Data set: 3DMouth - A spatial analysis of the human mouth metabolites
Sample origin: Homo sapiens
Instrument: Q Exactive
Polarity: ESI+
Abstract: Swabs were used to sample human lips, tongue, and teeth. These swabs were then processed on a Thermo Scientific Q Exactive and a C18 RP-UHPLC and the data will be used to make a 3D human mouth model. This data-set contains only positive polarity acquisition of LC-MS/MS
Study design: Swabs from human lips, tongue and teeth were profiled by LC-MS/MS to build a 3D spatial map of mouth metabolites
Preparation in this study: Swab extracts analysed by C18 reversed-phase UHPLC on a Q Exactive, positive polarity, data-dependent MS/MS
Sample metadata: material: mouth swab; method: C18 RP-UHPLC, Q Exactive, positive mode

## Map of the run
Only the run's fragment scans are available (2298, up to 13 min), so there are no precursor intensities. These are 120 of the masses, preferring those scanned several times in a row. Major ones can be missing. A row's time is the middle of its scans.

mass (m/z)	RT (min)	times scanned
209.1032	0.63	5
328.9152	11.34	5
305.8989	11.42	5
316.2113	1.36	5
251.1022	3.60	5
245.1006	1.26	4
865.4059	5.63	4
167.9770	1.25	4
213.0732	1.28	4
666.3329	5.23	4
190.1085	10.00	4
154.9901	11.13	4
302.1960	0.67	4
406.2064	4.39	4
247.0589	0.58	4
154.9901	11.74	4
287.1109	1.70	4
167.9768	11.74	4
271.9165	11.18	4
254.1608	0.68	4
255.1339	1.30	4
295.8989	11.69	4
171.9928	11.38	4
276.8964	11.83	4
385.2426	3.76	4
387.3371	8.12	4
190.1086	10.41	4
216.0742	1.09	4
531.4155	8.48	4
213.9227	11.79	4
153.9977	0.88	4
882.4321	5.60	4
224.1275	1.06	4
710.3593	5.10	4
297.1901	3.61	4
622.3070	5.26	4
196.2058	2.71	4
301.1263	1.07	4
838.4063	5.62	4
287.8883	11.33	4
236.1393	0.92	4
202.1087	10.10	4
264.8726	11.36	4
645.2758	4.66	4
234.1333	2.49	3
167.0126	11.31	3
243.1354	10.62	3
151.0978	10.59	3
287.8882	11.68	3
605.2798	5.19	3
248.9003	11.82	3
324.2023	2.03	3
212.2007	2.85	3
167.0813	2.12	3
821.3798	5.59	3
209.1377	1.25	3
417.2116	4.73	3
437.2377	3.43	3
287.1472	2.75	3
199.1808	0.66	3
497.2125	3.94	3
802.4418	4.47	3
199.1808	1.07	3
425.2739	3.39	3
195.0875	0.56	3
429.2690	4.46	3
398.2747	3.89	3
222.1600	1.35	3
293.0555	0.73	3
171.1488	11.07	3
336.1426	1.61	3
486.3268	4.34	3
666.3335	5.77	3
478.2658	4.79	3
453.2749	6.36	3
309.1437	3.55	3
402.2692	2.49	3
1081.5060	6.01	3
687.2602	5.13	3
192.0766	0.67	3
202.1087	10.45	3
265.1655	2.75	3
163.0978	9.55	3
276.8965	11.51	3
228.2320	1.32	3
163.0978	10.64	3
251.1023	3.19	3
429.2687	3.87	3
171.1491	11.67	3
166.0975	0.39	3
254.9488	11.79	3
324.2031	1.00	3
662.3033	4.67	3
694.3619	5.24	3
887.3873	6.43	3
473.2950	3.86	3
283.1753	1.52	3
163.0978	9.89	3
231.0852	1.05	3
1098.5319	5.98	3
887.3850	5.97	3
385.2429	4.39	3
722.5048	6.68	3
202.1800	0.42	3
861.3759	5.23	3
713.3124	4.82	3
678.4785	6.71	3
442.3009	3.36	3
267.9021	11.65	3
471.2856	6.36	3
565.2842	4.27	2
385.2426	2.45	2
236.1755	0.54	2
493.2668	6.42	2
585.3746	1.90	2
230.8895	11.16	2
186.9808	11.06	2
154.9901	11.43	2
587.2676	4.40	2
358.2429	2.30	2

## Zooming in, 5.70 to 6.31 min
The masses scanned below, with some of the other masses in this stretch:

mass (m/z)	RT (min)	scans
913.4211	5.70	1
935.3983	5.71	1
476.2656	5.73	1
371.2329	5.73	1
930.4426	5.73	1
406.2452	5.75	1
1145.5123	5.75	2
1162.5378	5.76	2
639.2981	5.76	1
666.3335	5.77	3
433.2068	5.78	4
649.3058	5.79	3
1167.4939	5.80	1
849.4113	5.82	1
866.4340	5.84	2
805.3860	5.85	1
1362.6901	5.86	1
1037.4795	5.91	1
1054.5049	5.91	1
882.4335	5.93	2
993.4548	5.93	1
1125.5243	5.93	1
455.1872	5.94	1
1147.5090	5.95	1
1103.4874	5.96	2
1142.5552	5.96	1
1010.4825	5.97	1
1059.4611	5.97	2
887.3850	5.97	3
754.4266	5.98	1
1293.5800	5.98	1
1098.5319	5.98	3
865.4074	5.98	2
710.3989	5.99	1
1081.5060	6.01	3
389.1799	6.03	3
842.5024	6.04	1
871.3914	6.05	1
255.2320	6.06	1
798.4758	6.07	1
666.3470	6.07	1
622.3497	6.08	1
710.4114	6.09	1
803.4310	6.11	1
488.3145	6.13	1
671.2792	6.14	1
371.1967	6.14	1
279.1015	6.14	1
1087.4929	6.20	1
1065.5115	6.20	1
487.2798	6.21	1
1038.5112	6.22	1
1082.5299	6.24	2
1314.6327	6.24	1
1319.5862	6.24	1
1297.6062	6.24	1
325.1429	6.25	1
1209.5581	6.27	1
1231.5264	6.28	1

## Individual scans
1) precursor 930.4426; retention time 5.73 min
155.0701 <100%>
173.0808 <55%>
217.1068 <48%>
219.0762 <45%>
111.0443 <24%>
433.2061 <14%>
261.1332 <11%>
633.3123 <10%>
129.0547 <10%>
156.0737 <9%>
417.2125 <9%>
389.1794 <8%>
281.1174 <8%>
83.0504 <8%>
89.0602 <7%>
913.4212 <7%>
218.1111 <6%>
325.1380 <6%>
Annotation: Best ion formula, uncertain: C43H68N3O19+.
Peak assignments: 83.0504: C5H7O+; 89.0602: C4H9O2+; 111.0443: C6H7O2+; 129.0547: C6H9O3+; 173.0808: C8H13O4+; 217.1068: C10H17O5+; 219.0762: C11H11N2O3+; 261.1332: C12H21O6+; 281.1174: C18H17O3+; 417.2125: C20H33O9+; 913.4212: C43H65N2O19+ loss of NH3

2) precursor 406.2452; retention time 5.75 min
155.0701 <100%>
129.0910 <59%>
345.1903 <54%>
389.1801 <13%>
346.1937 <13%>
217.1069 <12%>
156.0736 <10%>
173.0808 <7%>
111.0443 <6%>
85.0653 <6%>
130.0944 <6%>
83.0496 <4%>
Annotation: Formula candidates: C19H36NO8+ 0.24. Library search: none.

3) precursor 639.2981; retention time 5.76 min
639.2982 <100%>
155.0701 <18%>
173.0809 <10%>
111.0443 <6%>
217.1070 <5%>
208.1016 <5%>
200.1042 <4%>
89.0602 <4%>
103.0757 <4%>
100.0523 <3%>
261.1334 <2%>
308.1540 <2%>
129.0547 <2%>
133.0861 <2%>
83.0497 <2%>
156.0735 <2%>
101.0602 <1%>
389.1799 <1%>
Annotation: By mass alone: 89.0602 C4H9O2+. No formula scored well. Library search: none.

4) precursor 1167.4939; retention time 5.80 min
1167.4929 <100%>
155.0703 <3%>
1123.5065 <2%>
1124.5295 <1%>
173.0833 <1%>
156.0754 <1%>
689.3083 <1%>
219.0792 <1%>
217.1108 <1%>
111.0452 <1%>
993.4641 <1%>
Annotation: Mass differences fit CO2 to 1123.5065. By mass alone: 111.0452 C6H7O2+. No formula scored well. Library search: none.

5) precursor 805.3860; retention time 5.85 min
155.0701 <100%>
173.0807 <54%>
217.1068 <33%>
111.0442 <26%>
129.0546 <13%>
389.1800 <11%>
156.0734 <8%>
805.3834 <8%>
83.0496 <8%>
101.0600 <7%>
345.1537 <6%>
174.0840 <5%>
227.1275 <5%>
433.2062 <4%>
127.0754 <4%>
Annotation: Likely formula C38H60O18 ([M+H]+, ion C38H61O18+).
Peak assignments: 83.0496: C5H7O+; 101.0600: C5H9O2+; 111.0442: C6H7O2+; 127.0754: C7H11O2+; 129.0546: C6H9O3+; 173.0807: C8H13O4+; 217.1068: C10H17O5+; 227.1275: C12H19O4+; 345.1537: C16H25O8+; 389.1800: C18H29O9+; 433.2062: C20H33O10+; 805.3834: precursor

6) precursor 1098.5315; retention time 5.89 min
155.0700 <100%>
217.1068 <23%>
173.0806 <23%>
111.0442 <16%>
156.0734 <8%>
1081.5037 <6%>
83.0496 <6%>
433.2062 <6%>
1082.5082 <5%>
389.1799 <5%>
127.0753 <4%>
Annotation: Likely formula C50H80O25 ([M+NH4]+, ion C50H84NO25+).
Peak assignments: 83.0496: C5H7O+; 111.0442: C6H7O2+; 127.0753: C7H11O2+; 173.0806: C8H13O4+; 217.1068: C10H17O5+; 389.1799: C18H29O9+; 433.2062: C20H33O10+; 1081.5037: C50H81O25+ loss of NH3; 1082.5082: C49H80NO25+ loss of CH4

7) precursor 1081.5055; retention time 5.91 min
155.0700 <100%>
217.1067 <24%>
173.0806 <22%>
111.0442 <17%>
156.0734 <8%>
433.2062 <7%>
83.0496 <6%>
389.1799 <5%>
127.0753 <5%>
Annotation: Comes out with scan 6, and the two masses fit one molecule, C50H80O25, as [M+NH4]+ there and [M+H]+ here. So this ion is probably C50H81O25+.
Peak assignments: 83.0496: C5H7O+; 111.0442: C6H7O2+; 127.0753: C7H11O2+; 173.0806: C8H13O4+; 217.1067: C10H17O5+; 389.1799: C18H29O9+; 433.2062: C20H33O10+

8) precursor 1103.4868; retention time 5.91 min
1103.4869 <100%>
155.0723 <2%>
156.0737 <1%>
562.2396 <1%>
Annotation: Appears at about the same time as scan 6, and the two masses fit one molecule, C50H80O25, as [M+NH4]+ there and [M+Na]+ here. Without that clue: Best ion formula, uncertain: C52H79O25+. This scan alone may not settle the call.

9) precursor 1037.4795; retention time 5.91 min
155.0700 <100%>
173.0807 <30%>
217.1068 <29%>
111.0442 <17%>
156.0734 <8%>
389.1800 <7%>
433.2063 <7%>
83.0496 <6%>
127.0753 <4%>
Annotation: Best ion formula, uncertain: C48H77O24+.
Peak assignments: 83.0496: C5H7O+; 111.0442: C6H7O2+; 127.0753: C7H11O2+; 173.0807: C8H13O4+; 217.1068: C10H17O5+; 389.1800: C18H29O9+; 433.2063: C20H33O10+

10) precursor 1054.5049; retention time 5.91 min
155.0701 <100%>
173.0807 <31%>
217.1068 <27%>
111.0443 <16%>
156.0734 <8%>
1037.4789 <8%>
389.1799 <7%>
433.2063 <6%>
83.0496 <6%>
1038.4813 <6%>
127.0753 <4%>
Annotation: Best ion formula, uncertain: C48H80NO24+.
Peak assignments: 83.0496: C5H7O+; 111.0443: C6H7O2+; 127.0753: C7H11O2+; 173.0807: C8H13O4+; 217.1068: C10H17O5+; 389.1799: C18H29O9+; 433.2063: C20H33O10+; 1037.4789: C48H77O24+ loss of NH3; 1038.4813: C47H76NO24+ loss of CH4

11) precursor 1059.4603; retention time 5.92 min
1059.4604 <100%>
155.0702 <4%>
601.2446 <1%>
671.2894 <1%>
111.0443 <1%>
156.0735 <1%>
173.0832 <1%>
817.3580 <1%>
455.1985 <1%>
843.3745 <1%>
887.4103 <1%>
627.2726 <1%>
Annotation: Likely formula C48H76O24 ([M+Na]+, ion C48H76NaO24+). Another ion of the same compound would help confirm this.
Peak assignments: 111.0443: C6H7O2+; 601.2446: C26H42NaO14+; 627.2726: C23H47O19+; 817.3580: C31H61O24+; 1059.4604: precursor

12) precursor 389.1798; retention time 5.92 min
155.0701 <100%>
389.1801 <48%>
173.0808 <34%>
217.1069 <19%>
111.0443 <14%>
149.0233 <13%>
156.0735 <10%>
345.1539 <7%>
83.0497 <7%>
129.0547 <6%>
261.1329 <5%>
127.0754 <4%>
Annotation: [M+H]+ of C18H28O9; best candidate, uncertain: 1,4,7,14,17-pentaoxacyclotricosane-8,13,18,23-tetrone, O=C1CCCCC(=O)OCCOC(=O)CCCCC(=O)OCCOCCO1.
Peak assignments: 83.0497: C5H7O+; 111.0443: C6H7O2+; 127.0754: C7H11O2+; 129.0547: C6H9O3+; 149.0233: C8H5O3+; 173.0808: C8H13O4+; 217.1069: C10H17O5+; 261.1329: C12H21O6+; 345.1539: C16H25O8+ loss of C2H4O; 389.1801: precursor
Candidates for C18H28O9 [M+H]+, with the chance of each: 1,4,7,14,17-pentaoxacyclotricosane-8,13,18,23-tetrone, O=C1CCCCC(=O)OCCOC(=O)CCCCC(=O)OCCOCCO1 (0.65); not listed (0.35)

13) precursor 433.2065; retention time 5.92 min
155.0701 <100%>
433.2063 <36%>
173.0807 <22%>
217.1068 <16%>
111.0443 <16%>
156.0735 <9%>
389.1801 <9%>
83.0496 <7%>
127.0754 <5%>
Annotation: [M+H]+ of C20H32O10; best candidate, uncertain: 1,4,7,14,17,20-hexaoxacyclohexacosane-8,13,21,26-tetrone, O=C1CCCCC(=O)OCCOCCOC(=O)CCCCC(=O)OCCOCCO1. Class: Carboxylic acids and derivatives.
Peak assignments: 83.0496: C5H7O+; 111.0443: C6H7O2+; 127.0754: C7H11O2+; 173.0807: C8H13O4+; 217.1068: C10H17O5+; 389.1801: C18H29O9+ loss of C2H4O; 433.2063: precursor
Candidates for C20H32O10 [M+H]+, with the chance of each: 1,4,7,14,17,20-hexaoxacyclohexacosane-8,13,21,26-tetrone, O=C1CCCCC(=O)OCCOCCOC(=O)CCCCC(=O)OCCOCCO1 (0.67); not listed (0.33)

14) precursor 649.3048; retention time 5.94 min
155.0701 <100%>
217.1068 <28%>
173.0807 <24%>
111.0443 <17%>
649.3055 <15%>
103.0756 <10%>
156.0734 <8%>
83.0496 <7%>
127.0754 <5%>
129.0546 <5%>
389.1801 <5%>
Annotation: Best ion formula, uncertain: C30H49O15+.
Peak assignments: 83.0496: C5H7O+; 103.0756: C5H11O2+; 111.0443: C6H7O2+; 127.0754: C7H11O2+; 129.0546: C6H9O3+; 173.0807: C8H13O4+; 217.1068: C10H17O5+; 389.1801: C18H29O9+; 649.3055: precursor
Candidates for C30H48O15 [M+H]+, with the chance of each: O=C1CCCCC(=O)OCCOCCOC(=O)CCCCC(=O)OCCOCCOC(=O)CCCCC(=O)OCCOCCO1 (in silico) (0.22); not listed (0.78)

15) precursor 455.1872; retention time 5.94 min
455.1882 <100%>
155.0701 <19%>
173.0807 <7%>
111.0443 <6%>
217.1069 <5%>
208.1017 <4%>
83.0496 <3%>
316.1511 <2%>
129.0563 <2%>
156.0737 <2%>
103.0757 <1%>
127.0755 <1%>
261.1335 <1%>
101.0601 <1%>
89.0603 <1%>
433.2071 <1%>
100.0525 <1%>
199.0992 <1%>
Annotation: [2M+Na]+ of C10H16O5; best candidate, uncertain: Lactone G (AA-DEG), O=C1CCCCC(=O)OCCOCCO1. Another ion of the same compound would help confirm this.
Peak assignments: 83.0496: C5H7O+; 89.0603: C4H9O2+; 101.0601: C5H9O2+; 103.0757: C5H11O2+; 111.0443: C6H7O2+; 127.0755: C7H11O2+; 173.0807: C8H13O4+; 217.1069: C10H17O5+; 455.1882: precursor

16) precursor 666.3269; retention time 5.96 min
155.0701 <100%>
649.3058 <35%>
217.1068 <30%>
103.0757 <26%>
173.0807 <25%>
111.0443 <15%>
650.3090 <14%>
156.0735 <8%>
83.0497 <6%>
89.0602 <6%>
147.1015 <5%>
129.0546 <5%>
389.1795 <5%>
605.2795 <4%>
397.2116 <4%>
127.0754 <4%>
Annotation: By mass alone: 89.0602 C4H9O2+. Formula candidates: C37H48NO10+ 0.24. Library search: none.

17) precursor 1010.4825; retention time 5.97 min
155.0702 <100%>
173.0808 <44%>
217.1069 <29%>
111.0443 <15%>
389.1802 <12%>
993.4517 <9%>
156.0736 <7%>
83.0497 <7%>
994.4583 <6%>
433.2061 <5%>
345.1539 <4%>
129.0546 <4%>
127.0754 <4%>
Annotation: Best ion formula, uncertain: C46H76NO23+.
Peak assignments: 83.0497: C5H7O+; 111.0443: C6H7O2+; 127.0754: C7H11O2+; 129.0546: C6H9O3+; 173.0808: C8H13O4+; 217.1069: C10H17O5+; 345.1539: C16H25O8+; 389.1802: C18H29O9+; 433.2061: C20H33O10+; 993.4517: C46H73O23+ loss of NH3; 994.4583: C45H72NO23+ loss of CH4

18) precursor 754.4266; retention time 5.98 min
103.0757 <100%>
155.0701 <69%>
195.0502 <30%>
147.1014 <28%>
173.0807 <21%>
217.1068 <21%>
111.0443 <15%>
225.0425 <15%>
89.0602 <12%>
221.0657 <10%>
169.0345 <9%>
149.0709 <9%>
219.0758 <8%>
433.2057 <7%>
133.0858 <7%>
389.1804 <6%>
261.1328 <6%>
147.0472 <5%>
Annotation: By mass alone: 89.0602 C4H9O2+. No formula scored well. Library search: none.

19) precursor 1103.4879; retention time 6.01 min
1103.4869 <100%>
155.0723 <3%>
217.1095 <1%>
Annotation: Elutes with scan 6, and together they fit one molecule, C50H80O25, as [M+NH4]+ there and [M+Na]+ here. Going by this scan only: Best ion formula, uncertain: C52H79O25+. This scan alone may not settle the call.

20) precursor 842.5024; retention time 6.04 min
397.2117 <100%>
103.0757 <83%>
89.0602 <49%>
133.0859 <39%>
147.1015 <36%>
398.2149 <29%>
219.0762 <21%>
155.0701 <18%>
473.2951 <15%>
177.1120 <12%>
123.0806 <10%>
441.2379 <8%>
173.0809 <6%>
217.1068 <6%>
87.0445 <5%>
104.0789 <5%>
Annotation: By mass alone: 89.0602 C4H9O2+, 87.0445 C4H7O2+. No formula scored well. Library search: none.

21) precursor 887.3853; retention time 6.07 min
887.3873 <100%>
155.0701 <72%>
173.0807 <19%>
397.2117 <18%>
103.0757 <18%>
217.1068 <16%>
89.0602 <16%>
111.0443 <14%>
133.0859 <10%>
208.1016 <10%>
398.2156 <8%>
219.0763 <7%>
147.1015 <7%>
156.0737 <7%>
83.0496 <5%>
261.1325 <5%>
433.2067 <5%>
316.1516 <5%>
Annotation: Likely formula C40H64O20 ([M+Na]+, ion C40H64NaO20+). Another ion of the same compound would help confirm this.
Peak assignments: 83.0496: C5H7O+; 89.0602: C4H9O2+; 103.0757: C5H11O2+; 111.0443: C6H7O2+; 147.1015: C7H15O3+; 173.0807: C8H13O4+; 887.3873: precursor

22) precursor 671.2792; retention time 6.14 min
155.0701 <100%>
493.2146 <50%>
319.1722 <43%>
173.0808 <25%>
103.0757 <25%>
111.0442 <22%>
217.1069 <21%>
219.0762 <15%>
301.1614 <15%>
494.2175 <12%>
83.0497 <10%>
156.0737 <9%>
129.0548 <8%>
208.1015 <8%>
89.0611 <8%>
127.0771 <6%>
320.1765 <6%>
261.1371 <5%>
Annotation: By mass alone: 89.0611 C4H9O2+. Formula candidates: C32H44N2NaO12+ 0.09. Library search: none.

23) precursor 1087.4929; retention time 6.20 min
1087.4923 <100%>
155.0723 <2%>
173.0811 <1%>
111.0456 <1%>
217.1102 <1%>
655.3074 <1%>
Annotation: Best ion formula, uncertain: C50H80NaO24+. Another ion of the same compound would help confirm this.

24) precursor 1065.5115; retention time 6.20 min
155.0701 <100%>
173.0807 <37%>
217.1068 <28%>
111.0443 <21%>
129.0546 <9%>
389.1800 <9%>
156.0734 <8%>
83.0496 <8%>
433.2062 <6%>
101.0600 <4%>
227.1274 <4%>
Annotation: Best ion formula, uncertain: C50H81O24+.
Peak assignments: 83.0496: C5H7O+; 101.0600: C5H9O2+; 111.0443: C6H7O2+; 129.0546: C6H9O3+; 173.0807: C8H13O4+; 217.1068: C10H17O5+; 227.1274: C12H19O4+; 389.1800: C18H29O9+; 433.2062: C20H33O10+

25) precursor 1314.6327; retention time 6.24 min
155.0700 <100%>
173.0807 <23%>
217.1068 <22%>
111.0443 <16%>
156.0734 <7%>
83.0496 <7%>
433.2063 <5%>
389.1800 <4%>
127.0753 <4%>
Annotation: Likely formula C30H48O15 ([2M+NH4]+, ion C60H100NO30+). Another ion of the same compound would help confirm this.
Peak assignments: 83.0496: C5H7O+; 111.0443: C6H7O2+; 127.0753: C7H11O2+; 173.0807: C8H13O4+; 217.1068: C10H17O5+; 389.1800: C18H29O9+; 433.2063: C20H33O10+

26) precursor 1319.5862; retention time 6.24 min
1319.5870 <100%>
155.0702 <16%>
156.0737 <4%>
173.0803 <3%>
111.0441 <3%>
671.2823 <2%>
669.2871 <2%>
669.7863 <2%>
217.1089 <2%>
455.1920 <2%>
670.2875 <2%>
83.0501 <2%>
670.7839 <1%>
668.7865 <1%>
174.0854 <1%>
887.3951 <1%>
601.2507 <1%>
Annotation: Comes out with scan 25, and the two masses fit one molecule, C30H48O15, as [2M+NH4]+ there and [2M+Na]+ here. The ion is then C60H96NaO30+.
Peak assignments: 83.0501: C5H7O+; 111.0441: C6H7O2+; 173.0803: C8H13O4+; 217.1089: C10H17O5+; 1319.5870: precursor

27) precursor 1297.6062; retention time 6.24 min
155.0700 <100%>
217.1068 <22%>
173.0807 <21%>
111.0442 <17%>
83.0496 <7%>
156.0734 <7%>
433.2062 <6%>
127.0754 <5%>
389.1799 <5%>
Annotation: Comes out with scan 25, and the two masses fit one molecule, C30H48O15, as [2M+NH4]+ there and [2M+H]+ here. The ion is then C60H97O30+.
Peak assignments: 83.0496: C5H7O+; 111.0442: C6H7O2+; 127.0754: C7H11O2+; 173.0807: C8H13O4+; 217.1068: C10H17O5+; 389.1799: C18H29O9+; 433.2062: C20H33O10+

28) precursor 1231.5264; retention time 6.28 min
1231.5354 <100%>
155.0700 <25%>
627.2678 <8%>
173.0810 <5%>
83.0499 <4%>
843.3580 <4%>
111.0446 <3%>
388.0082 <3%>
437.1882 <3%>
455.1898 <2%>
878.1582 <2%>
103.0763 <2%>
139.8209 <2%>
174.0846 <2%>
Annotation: By mass alone: 103.0763 C5H11O2+, 83.0499 C5H7O+. No formula scored well. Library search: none.

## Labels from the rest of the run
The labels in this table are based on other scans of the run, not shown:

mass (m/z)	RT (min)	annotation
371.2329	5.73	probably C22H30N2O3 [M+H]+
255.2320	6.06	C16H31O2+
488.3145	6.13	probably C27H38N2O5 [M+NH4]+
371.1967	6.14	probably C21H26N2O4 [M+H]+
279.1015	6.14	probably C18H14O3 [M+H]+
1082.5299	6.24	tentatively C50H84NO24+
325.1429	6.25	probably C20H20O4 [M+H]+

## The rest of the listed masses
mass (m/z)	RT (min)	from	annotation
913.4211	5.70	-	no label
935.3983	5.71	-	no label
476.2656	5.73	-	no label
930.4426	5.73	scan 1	tentatively C43H68N3O19+
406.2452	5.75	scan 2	no label
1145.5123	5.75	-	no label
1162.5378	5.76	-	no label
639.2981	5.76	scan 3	no label
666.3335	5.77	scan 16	no label
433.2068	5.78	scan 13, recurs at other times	tentatively 1,4,7,14,17,20-hexaoxacyclohexacosane-8,13,21,26-tetrone, C20H32O10 [M+H]+, usually a lab contaminant (perhaps background, or a peak's tail)
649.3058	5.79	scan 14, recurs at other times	tentatively C30H49O15+ (perhaps background, or a peak's tail)
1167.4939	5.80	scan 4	no label
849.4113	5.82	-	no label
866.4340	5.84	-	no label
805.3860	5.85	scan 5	probably C38H60O18 [M+H]+
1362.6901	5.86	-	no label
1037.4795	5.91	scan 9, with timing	probably [M+H]+ of the molecule that gives 1059.4611 (C48H76O24)
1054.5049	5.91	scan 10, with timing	probably [M+NH4]+ of the molecule that gives 1059.4611 (C48H76O24)
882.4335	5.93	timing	probably [M+NH4]+ of the molecule that gives 887.3850 (C40H64O20)
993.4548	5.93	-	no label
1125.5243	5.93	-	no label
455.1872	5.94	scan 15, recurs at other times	tentatively Lactone G (AA-DEG), C10H16O5 [2M+Na]+, usually a lab contaminant (perhaps background, or a peak's tail)
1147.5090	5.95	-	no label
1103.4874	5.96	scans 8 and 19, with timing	tentatively C52H79O25+, though it may just be [M+Na]+ of the molecule that gives 1098.5319 (C50H80O25)
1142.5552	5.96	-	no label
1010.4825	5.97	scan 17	tentatively C46H76NO23+
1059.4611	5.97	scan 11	probably C48H76O24 [M+Na]+
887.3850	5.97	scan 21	probably C40H64O20 [M+Na]+
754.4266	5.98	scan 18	no label
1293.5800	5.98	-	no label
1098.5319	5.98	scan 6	probably C50H80O25 [M+NH4]+
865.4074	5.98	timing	probably [M+H]+ of the molecule that gives 887.3850 (C40H64O20)
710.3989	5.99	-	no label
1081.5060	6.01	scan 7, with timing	probably [M+H]+ of the molecule that gives 1098.5319 (C50H80O25)
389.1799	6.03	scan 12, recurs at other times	tentatively 1,4,7,14,17-pentaoxacyclotricosane-8,13,18,23-tetrone, C18H28O9 [M+H]+, usually a lab contaminant (perhaps background, or a peak's tail)
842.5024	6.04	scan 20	no label
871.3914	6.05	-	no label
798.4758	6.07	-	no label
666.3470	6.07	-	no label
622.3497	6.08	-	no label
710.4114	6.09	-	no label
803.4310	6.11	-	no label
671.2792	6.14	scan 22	no label
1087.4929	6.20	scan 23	tentatively C50H80NaO24+
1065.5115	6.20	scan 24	tentatively C50H81O24+
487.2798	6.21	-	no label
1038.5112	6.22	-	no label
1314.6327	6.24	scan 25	probably C30H48O15 [2M+NH4]+
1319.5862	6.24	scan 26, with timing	probably [2M+Na]+ of the molecule that gives 1314.6327 (C30H48O15)
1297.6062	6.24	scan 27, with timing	probably [2M+H]+ of the molecule that gives 1314.6327 (C30H48O15)
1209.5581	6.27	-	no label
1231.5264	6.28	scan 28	no label

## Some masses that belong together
- At 5.97 min, 3 masses probably come from one molecule, C48H76O24: 1059.4611 [M+Na]+, 1037.4795 [M+H]+ and 1054.5049 [M+NH4]+.
- At 5.97 min, 3 masses probably come from one molecule, C40H64O20: 887.3850 [M+Na]+, 865.4074 [M+H]+ and 882.4335 [M+NH4]+.
- At 5.98 min, 2 masses probably come from one molecule, C50H80O25: 1098.5319 [M+NH4]+ and 1081.5060 [M+H]+.
- At 6.24 min, 3 masses probably come from one molecule, C30H48O15: 1314.6327 [2M+NH4]+, 1297.6062 [2M+H]+ and 1319.5862 [2M+Na]+.